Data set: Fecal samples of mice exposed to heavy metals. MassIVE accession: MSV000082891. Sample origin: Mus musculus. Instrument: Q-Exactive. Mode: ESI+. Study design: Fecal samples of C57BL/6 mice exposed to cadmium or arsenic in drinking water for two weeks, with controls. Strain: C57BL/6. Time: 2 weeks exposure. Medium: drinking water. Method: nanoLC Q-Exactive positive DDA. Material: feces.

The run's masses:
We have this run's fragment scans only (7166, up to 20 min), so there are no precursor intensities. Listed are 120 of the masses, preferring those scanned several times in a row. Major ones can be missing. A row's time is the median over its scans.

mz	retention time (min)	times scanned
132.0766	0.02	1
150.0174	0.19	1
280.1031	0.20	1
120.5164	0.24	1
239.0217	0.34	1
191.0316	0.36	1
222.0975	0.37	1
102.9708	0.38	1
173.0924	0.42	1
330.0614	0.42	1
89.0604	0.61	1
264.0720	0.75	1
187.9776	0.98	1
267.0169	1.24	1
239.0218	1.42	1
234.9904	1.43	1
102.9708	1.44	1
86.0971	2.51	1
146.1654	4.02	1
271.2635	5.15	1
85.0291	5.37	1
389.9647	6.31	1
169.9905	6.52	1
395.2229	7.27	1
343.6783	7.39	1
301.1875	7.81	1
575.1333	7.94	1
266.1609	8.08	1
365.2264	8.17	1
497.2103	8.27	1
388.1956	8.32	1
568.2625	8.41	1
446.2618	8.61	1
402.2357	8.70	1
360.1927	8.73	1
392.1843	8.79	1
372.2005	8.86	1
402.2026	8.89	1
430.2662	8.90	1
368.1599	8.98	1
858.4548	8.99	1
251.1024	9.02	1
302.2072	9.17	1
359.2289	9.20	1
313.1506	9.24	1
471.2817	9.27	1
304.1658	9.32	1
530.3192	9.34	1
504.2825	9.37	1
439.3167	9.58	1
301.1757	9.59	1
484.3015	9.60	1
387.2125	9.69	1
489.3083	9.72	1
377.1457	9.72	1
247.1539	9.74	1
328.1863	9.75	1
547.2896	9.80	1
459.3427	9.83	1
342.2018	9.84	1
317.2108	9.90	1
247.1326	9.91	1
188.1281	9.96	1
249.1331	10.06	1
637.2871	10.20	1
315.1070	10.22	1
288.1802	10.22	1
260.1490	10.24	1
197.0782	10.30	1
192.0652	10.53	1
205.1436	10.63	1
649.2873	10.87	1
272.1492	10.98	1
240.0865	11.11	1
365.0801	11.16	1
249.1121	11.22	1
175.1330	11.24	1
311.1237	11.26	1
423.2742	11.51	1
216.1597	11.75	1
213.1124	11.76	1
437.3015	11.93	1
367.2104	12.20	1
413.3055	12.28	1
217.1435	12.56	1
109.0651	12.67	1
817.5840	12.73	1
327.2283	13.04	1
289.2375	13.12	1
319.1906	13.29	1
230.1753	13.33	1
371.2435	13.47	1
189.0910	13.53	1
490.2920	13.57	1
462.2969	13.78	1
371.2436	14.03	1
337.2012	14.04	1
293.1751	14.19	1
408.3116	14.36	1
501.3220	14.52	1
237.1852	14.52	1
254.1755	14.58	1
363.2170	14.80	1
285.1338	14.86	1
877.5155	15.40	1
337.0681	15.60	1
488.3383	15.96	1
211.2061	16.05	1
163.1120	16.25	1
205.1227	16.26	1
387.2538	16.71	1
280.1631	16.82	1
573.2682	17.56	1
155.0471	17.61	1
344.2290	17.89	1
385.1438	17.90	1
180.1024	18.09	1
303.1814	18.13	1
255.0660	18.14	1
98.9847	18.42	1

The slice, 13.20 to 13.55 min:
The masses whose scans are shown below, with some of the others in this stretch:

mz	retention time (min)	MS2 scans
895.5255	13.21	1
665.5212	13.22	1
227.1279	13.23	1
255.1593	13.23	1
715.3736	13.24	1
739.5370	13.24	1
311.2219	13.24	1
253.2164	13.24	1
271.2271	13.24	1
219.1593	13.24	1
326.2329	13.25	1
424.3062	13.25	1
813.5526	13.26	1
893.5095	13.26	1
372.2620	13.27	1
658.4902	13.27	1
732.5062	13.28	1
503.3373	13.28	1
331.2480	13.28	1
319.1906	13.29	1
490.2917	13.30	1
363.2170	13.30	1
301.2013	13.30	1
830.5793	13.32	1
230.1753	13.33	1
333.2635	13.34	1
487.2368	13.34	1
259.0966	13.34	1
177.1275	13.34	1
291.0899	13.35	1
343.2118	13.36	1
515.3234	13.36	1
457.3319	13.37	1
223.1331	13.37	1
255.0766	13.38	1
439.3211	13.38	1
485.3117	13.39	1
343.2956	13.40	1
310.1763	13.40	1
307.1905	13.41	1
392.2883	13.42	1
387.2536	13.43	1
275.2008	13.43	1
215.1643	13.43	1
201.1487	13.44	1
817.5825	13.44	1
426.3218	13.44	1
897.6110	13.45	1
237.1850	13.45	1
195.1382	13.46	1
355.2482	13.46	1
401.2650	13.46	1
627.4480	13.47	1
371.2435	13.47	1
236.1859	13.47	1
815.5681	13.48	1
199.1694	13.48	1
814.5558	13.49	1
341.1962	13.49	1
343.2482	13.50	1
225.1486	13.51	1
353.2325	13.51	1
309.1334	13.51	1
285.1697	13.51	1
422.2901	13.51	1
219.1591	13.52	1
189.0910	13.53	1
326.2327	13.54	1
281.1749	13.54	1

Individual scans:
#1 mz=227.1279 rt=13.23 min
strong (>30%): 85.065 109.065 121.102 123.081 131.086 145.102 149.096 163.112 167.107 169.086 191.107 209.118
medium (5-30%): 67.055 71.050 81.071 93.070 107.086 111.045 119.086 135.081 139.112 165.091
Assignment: Peaks explained: 191.107 C12H15O2+, 149.096 C10H13O+, 85.065 C5H9O+. Ion formula C12H19O4+; adduct and structure open. Likely class: Fatty Acyls.

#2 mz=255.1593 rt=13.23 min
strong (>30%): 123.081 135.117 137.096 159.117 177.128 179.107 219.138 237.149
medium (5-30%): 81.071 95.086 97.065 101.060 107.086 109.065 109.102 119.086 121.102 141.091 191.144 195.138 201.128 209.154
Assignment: Peaks explained: 177.128 C12H17O+, 159.117 C12H15+, 137.096 C9H13O+, 135.117 C10H15+. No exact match. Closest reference: 7-methylidene-10-oxo-4-propan-2-ylundec-5-enoic acid, C=C(C=CC(CCC(=O)O)C(C)C)CCC(C)=O ([M+H]+ 253.1798), shifted by +1.9793 (+O -CH2). Ion C14H23O4+, neutral C14H22O4. The scaffold is a hypothesis.

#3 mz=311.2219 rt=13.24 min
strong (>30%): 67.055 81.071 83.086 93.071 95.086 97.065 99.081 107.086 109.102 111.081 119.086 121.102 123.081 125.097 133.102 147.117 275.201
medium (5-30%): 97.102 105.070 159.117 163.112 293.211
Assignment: Assigned ions: 275.201 C18H27O2+, 125.097 C8H13O+, 107.086 C8H11+. Ion formula C18H31O4+; adduct and structure open.

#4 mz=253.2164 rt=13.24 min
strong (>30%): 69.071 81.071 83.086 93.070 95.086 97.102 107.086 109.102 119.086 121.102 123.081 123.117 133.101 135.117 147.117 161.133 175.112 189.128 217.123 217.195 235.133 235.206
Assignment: Assigned ions: 121.102 C9H13+, 95.086 C7H11+, 81.071 C6H9+, 69.071 C5H9+. Ion formula C16H29O2+; adduct and structure open.

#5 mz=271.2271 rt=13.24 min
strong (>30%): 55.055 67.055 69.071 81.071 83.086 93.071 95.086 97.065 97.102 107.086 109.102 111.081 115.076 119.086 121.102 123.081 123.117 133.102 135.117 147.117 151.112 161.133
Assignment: Assigned product ions: 121.102 C9H13+, 95.086 C7H11+, 69.071 C5H9+. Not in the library, but it fragments like FA 18:2;O offset by -26.0157 = -C2H2. So [M+H]+ of C16H30O3. The scaffold is a hypothesis.

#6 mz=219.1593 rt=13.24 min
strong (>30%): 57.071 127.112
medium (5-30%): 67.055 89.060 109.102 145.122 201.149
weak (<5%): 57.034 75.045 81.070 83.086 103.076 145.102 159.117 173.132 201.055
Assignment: Losses: H2O (water) to 201.149. C11H22O4, seen as [M+H]+: MG 8:0. Branching and the place of the chain on the backbone are not determined.

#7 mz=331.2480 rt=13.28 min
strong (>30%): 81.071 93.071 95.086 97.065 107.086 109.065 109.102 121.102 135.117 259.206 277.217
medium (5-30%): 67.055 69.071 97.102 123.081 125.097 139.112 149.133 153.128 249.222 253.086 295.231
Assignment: Assigned product ions: 277.217 C18H29O2+, 135.117 C10H15+, 121.102 C9H13+, 97.065 C6H9O+. Ion C18H35O5+, likely [M+H]+ of C18H34O5; structure open.

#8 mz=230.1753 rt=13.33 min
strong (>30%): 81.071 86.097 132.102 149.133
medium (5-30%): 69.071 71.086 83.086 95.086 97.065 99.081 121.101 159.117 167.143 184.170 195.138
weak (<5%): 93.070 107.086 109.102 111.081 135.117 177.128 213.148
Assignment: Fragment formulas: 132.102 C6H14NO2+, 86.097 C5H12N+. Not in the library, but it fragments like FA 10:1 amide of leucine offset by -54.0470 = -C4H6. Formula C12H23NO3, [M+H]+. The scaffold is a hypothesis.

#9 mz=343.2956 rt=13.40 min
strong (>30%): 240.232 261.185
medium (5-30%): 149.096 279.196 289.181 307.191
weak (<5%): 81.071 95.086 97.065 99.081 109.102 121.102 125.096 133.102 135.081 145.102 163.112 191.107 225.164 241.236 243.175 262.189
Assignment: Peaks explained: 240.232 C15H30NO+, 149.096 C10H13O+. Ion formula C19H39N2O3+; adduct and structure open. Likely class: Carboxylic acids and derivatives.

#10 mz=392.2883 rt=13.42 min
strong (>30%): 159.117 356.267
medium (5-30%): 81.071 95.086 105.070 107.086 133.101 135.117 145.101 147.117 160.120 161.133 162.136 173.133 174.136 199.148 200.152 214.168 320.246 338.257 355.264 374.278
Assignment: Losses from the precursor: H2O to 374.278, 2 H2O to 356.267, 3 H2O to 338.257. Ion formula C24H39O4+; adduct and structure open. The selected precursor is its M+1 isotope peak.

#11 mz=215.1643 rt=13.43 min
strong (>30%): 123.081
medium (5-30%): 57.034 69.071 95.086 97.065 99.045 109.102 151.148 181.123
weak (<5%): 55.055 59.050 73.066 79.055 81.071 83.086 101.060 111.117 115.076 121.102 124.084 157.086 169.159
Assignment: Losses from the precursor: CH2O2 + H2O to 151.148. Peaks explained: 151.148 C11H19+, 97.065 C6H9O+. Ion C12H23O3+, likely [M+H]+ of C12H22O3; structure open. Some main peaks are unassigned, so the spectrum may be mixed.

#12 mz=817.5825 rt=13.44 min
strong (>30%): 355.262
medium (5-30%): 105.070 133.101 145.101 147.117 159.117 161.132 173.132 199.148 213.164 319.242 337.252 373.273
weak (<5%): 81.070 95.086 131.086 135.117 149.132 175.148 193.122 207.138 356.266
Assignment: Fragment formulas: 161.132 C12H17+, 159.117 C12H15+. Ion formula C48H81O10+; adduct and structure open.

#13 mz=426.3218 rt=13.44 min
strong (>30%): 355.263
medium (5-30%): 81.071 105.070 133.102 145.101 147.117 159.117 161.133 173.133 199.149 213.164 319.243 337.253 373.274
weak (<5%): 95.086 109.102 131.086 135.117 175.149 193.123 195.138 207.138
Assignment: Fragments: 373.274 C24H37O3+, 355.263 C24H35O2+, 337.253 C24H33O+, 161.133 C12H17+, 159.117 C12H15+, 147.117 C11H15+. Likely Muricholic acid, CC(CCC(=O)O)C1CCC2C3C(O)C(O)C4CC(O)CCC4(C)C3CCC12C (C24H40O5, [M+NH4]+).
Chance of each structure for C24H40O5 [M+NH4]+:
73% Muricholic acid, CC(CCC(=O)O)C1CCC2C3C(O)C(O)C4CC(O)CCC4(C)C3CCC12C
5% CC(CCC(=O)O)C1CCC2C3C(O)CC4CC(O)CCC4(C)C3C(O)CC12C
22% other

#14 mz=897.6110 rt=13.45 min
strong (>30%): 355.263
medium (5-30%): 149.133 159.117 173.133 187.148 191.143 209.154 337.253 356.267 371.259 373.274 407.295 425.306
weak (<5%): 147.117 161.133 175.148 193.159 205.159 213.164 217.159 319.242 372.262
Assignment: Small ions: 173.133 C13H17+, 159.117 C12H15+, 149.133 C11H17+.

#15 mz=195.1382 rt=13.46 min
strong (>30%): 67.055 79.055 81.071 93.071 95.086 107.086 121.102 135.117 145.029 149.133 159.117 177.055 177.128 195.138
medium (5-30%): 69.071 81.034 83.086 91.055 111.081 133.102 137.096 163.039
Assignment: Losses from the precursor: H2O to 177.128, 2 H2O to 159.117, CH2O2 to 149.133, C2H4O2 to 135.117. Ion formula C12H19O2+; adduct and structure open.

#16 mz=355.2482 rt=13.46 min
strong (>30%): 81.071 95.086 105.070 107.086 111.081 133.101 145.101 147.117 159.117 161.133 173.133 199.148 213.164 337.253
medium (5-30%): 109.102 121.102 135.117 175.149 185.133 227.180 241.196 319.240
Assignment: Assigned product ions: 173.133 C13H17+, 161.133 C12H17+, 159.117 C12H15+, 147.117 C11H15+, 145.101 C11H13+, 111.081 C7H11O+. Ion C20H35O5+, likely [M+H]+ of C20H34O5; structure open.

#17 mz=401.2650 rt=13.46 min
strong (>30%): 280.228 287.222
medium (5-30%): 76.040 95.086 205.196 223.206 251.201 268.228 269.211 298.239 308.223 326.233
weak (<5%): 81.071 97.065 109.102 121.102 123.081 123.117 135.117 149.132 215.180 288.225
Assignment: Losses from the precursor: C2H5NO2 to 326.233. Assigned product ions: 326.233 C18H32NO4+, 287.222 C16H31O4+, 280.228 C17H30NO2+, 76.040 C2H6NO2+. [M+H]+ of C20H36N2O6; a weak lead is O=C(O)CNC(=O)CCCCCCCCCCCCCCC(=O)NCC(=O)O or something close to it.
Chance of each structure for C20H36N2O6 [M+H]+:
41% O=C(O)CNC(=O)CCCCCCCCCCCCCCC(=O)NCC(=O)O
6% O=C(O)CCCCCCCCCCCCCCC(=O)NCC(=O)NCC(=O)O (in silico)
53% other

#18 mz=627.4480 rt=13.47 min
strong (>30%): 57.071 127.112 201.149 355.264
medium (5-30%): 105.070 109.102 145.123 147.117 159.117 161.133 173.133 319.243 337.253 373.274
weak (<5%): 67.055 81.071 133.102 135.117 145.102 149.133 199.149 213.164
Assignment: Small ions: 173.133 C13H17+, 161.133 C12H17+, 159.117 C12H15+, 109.102 C8H13+, 57.071 C4H9+.

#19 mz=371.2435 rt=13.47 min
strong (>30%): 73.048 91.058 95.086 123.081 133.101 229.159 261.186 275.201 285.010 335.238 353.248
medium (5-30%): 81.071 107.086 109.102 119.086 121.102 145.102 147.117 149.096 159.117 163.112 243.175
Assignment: Ion formula probably C20H35O6+. Another ion of the same compound would help confirm this.

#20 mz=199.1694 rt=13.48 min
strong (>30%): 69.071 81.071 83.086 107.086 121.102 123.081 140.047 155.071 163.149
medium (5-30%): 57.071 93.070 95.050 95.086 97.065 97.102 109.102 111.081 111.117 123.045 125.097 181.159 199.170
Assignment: Losses from the precursor: H2O to 181.159, 2 H2O to 163.149. Fragments: 163.149 C12H19+, 121.102 C9H13+, 107.086 C8H11+, 83.086 C6H11+, 81.071 C6H9+, 69.071 C5H9+. Ion C12H23O2+, likely [M+H]+ of C12H22O2; structure open.

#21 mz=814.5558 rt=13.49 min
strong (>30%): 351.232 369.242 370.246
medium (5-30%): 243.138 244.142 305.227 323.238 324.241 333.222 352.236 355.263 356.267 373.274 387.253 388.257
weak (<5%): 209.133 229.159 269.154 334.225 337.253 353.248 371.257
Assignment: Ion formula probably C48H77O10+. The selected precursor is its M+1 isotope peak.

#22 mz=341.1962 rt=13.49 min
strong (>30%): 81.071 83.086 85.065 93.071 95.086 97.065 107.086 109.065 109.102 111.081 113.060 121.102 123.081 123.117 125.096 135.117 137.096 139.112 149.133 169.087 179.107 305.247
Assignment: Fragment formulas: 123.081 C8H11O+, 111.081 C7H11O+, 109.102 C8H13+. Ion C18H29O6+, likely [M+H]+ of C18H28O6; structure open.

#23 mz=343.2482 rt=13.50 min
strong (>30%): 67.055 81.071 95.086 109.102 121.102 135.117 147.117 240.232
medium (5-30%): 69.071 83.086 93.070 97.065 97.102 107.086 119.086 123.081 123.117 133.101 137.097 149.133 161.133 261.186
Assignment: Ion C19H35O5+, likely [M+H]+ of C19H34O5; structure open.

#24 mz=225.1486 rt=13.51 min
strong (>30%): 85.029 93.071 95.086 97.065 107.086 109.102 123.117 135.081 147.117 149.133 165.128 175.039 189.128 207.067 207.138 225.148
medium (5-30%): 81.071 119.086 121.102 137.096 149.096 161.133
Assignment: Losses from the precursor: H2O to 207.138, 2 H2O to 189.128, C2H4O2 to 165.128, CH2O2 + H2O to 161.133. Assigned ions: 149.133 C11H17+, 123.117 C9H15+. Ion C13H21O3+, likely [M+H]+ of C13H20O3; structure open.

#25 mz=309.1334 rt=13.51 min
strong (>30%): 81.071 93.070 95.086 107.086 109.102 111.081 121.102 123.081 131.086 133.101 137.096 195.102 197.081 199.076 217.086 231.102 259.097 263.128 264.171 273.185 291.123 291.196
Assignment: Losses from the precursor: H2O to 291.123, CH2O2 to 263.128, C6H8O6 to 133.101. Fragments: 291.123 C16H19O5+, 263.128 C15H19O4+, 259.097 C15H15O4+, 231.102 C14H15O3+, 197.081 C10H13O4+, 123.081 C8H11O+. Ion C16H21O6+, likely [M+H]+ of C16H20O6; structure open.
Chance of each structure for C16H20O6 [M+H]+:
10% COC1=C(OC)C(=O)C(CC=C(C)CCC(=O)O)=C(C)C1=O
7% COC1=C(OC)C(=O)C(CCC2(C)CCC(=O)O2)=C(C)C1=O
5% COCC12C(=O)C(OC)=CC(=O)C1CC=C(C)C2CC(=O)O
78% other

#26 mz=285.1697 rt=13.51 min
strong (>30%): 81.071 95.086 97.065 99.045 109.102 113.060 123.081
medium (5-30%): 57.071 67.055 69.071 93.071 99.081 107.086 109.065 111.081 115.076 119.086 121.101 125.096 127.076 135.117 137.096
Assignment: Fragment formulas: 123.081 C8H11O+, 113.060 C6H9O2+, 109.102 C8H13+, 99.045 C5H7O2+, 97.065 C6H9O+, 95.086 C7H11+. Ion C15H25O5+, likely [M+H]+ of C15H24O5; structure open.
Chance of each structure for C15H24O5 [M+H]+:
17% Dihydroartemisinin, CC1CCC2C(C)C(O)OC3OC4(C)CCC1C32OO4
13% CC1CCC2C(C)CCC3C(C)C(=O)OC(O1)C23OO
8% CC1CCC2C(C)C(O)OC3OCC4(C)CC1C32OO4
5% CC1C(O)OC2OC3(C)CCC4(C)CCCC1C24OO3
4% CC1CCC2C(C)(O)COC3OC4(C)CCC1C32OO4
53% other

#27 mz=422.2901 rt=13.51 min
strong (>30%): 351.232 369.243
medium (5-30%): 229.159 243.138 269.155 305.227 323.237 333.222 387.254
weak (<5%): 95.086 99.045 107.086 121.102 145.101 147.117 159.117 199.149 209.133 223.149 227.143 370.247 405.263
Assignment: Losses from the precursor: H2O + NH3 to 387.254. Peaks explained: 387.254 C24H35O4+, 369.243 C24H33O3+, 351.232 C24H31O2+, 323.237 C23H31O+. [M+NH4]+ of C24H36O5; a weak lead is 3a-7,12-diketo-cholanic-acid, CC(CCC(=O)O)C1CCC2C3C(=O)CC4CC(O)CCC4(C)C3CC(=O)C12C or something close to it.
Chance of each structure for C24H36O5 [M+NH4]+:
32% 3a-7,12-diketo-cholanic-acid, CC(CCC(=O)O)C1CCC2C3C(=O)CC4CC(O)CCC4(C)C3CC(=O)C12C
68% other

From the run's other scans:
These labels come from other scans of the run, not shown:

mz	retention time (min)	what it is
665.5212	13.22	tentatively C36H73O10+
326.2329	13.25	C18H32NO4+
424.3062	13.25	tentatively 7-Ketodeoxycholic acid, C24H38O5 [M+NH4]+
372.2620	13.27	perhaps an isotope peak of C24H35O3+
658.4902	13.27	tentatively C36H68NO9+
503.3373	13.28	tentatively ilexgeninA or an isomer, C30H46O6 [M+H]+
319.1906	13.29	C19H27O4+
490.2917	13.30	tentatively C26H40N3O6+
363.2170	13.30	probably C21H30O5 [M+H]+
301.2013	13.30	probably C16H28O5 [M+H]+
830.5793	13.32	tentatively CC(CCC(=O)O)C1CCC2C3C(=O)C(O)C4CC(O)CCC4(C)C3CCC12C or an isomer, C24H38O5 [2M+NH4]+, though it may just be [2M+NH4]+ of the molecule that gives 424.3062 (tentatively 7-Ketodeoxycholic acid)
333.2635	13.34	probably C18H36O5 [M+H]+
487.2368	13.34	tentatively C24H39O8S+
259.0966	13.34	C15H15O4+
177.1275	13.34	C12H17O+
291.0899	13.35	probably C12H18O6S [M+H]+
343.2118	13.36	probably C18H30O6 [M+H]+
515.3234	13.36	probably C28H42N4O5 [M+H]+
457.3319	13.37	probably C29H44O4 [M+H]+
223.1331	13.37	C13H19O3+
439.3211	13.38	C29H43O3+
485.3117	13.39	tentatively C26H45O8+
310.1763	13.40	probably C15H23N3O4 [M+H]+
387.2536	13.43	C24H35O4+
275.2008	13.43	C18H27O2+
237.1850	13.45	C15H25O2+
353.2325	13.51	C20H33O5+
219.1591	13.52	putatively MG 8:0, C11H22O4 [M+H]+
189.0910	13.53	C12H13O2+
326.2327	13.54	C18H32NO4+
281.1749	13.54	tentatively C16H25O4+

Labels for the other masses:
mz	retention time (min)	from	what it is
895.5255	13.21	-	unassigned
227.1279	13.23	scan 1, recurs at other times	C12H19O4+ (perhaps background, or a peak's tail)
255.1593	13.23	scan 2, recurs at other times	probably C14H22O4 [M+H]+ (perhaps background, or a peak's tail)
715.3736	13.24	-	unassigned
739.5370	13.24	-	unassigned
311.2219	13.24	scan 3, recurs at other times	C18H31O4+ (perhaps background, or a peak's tail)
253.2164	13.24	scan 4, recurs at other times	C16H29O2+ (perhaps background, or a peak's tail)
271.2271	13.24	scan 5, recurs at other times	probably C16H30O3 [M+H]+ (perhaps background, or a peak's tail)
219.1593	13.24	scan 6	putatively MG 8:0, C11H22O4 [M+H]+
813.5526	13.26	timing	probably [2M+H]+ of the molecule that gives 424.3062 (tentatively 7-Ketodeoxycholic acid)
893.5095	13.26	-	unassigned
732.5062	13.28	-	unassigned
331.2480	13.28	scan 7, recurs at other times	probably C18H34O5 [M+H]+ (perhaps background, or a peak's tail)
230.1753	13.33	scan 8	probably C12H23NO3 [M+H]+
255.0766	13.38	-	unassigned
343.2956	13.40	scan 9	C19H39N2O3+
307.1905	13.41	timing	probably [M+H-2H2O]+ of the molecule that gives 343.2118 (C18H30O6)
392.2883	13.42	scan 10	perhaps an isotope peak of C24H39O4+
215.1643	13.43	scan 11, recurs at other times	probably C12H22O3 [M+H]+ (the spectrum may be mixed) (perhaps background, or a peak's tail)
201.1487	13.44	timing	probably [M+H-H2O]+ of the molecule that gives 219.1591 (putatively MG 8:0)
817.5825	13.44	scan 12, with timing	probably [2M+H]+ of the molecule that gives 426.3218 (likely Muricholic acid)
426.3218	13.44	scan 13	likely Muricholic acid, C24H40O5 [M+NH4]+
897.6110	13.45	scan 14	unassigned
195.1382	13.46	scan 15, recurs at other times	C12H19O2+ (perhaps background, or a peak's tail)
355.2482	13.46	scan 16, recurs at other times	probably C20H34O5 [M+H]+ (perhaps background, or a peak's tail)
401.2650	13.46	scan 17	tentatively O=C(O)CNC(=O)CCCCCCCCCCCCCCC(=O)NCC(=O)O or an isomer, C20H36N2O6 [M+H]+
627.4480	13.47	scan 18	unassigned
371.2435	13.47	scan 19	tentatively C20H35O6+
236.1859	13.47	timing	probably [M+NH4]+ of the molecule that gives 219.1591 (putatively MG 8:0)
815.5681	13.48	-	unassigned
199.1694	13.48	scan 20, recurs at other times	probably C12H22O2 [M+H]+ (perhaps background, or a peak's tail)
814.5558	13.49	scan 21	perhaps an isotope peak of C48H77O10+
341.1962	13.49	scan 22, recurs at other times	probably C18H28O6 [M+H]+ (perhaps background, or a peak's tail)
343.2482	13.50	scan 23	probably C19H34O5 [M+H]+
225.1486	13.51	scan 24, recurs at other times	probably C13H20O3 [M+H]+ (perhaps background, or a peak's tail)
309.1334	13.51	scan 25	probably C16H20O6 [M+H]+
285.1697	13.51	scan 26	probably C15H24O5 [M+H]+
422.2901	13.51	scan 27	tentatively 3a-7,12-diketo-cholanic-acid or an isomer, C24H36O5 [M+NH4]+

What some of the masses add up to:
- At 13.25 min, 2 masses probably come from one molecule, tentatively 7-Ketodeoxycholic acid (C24H38O5): 424.3062 [M+NH4]+ and 813.5526 [2M+H]+.
- At 13.36 min, 2 masses probably come from one molecule, C18H30O6: 343.2118 [M+H]+ and 307.1905 [M+H-2H2O]+.
- At 13.44 min, 2 masses probably come from one molecule, likely Muricholic acid (C24H40O5): 426.3218 [M+NH4]+ and 817.5825 [2M+H]+.
- At 13.52 min, 3 masses probably come from one molecule, putatively MG 8:0 (C11H22O4): 219.1591 [M+H]+, 236.1859 [M+NH4]+ and 201.1487 [M+H-H2O]+.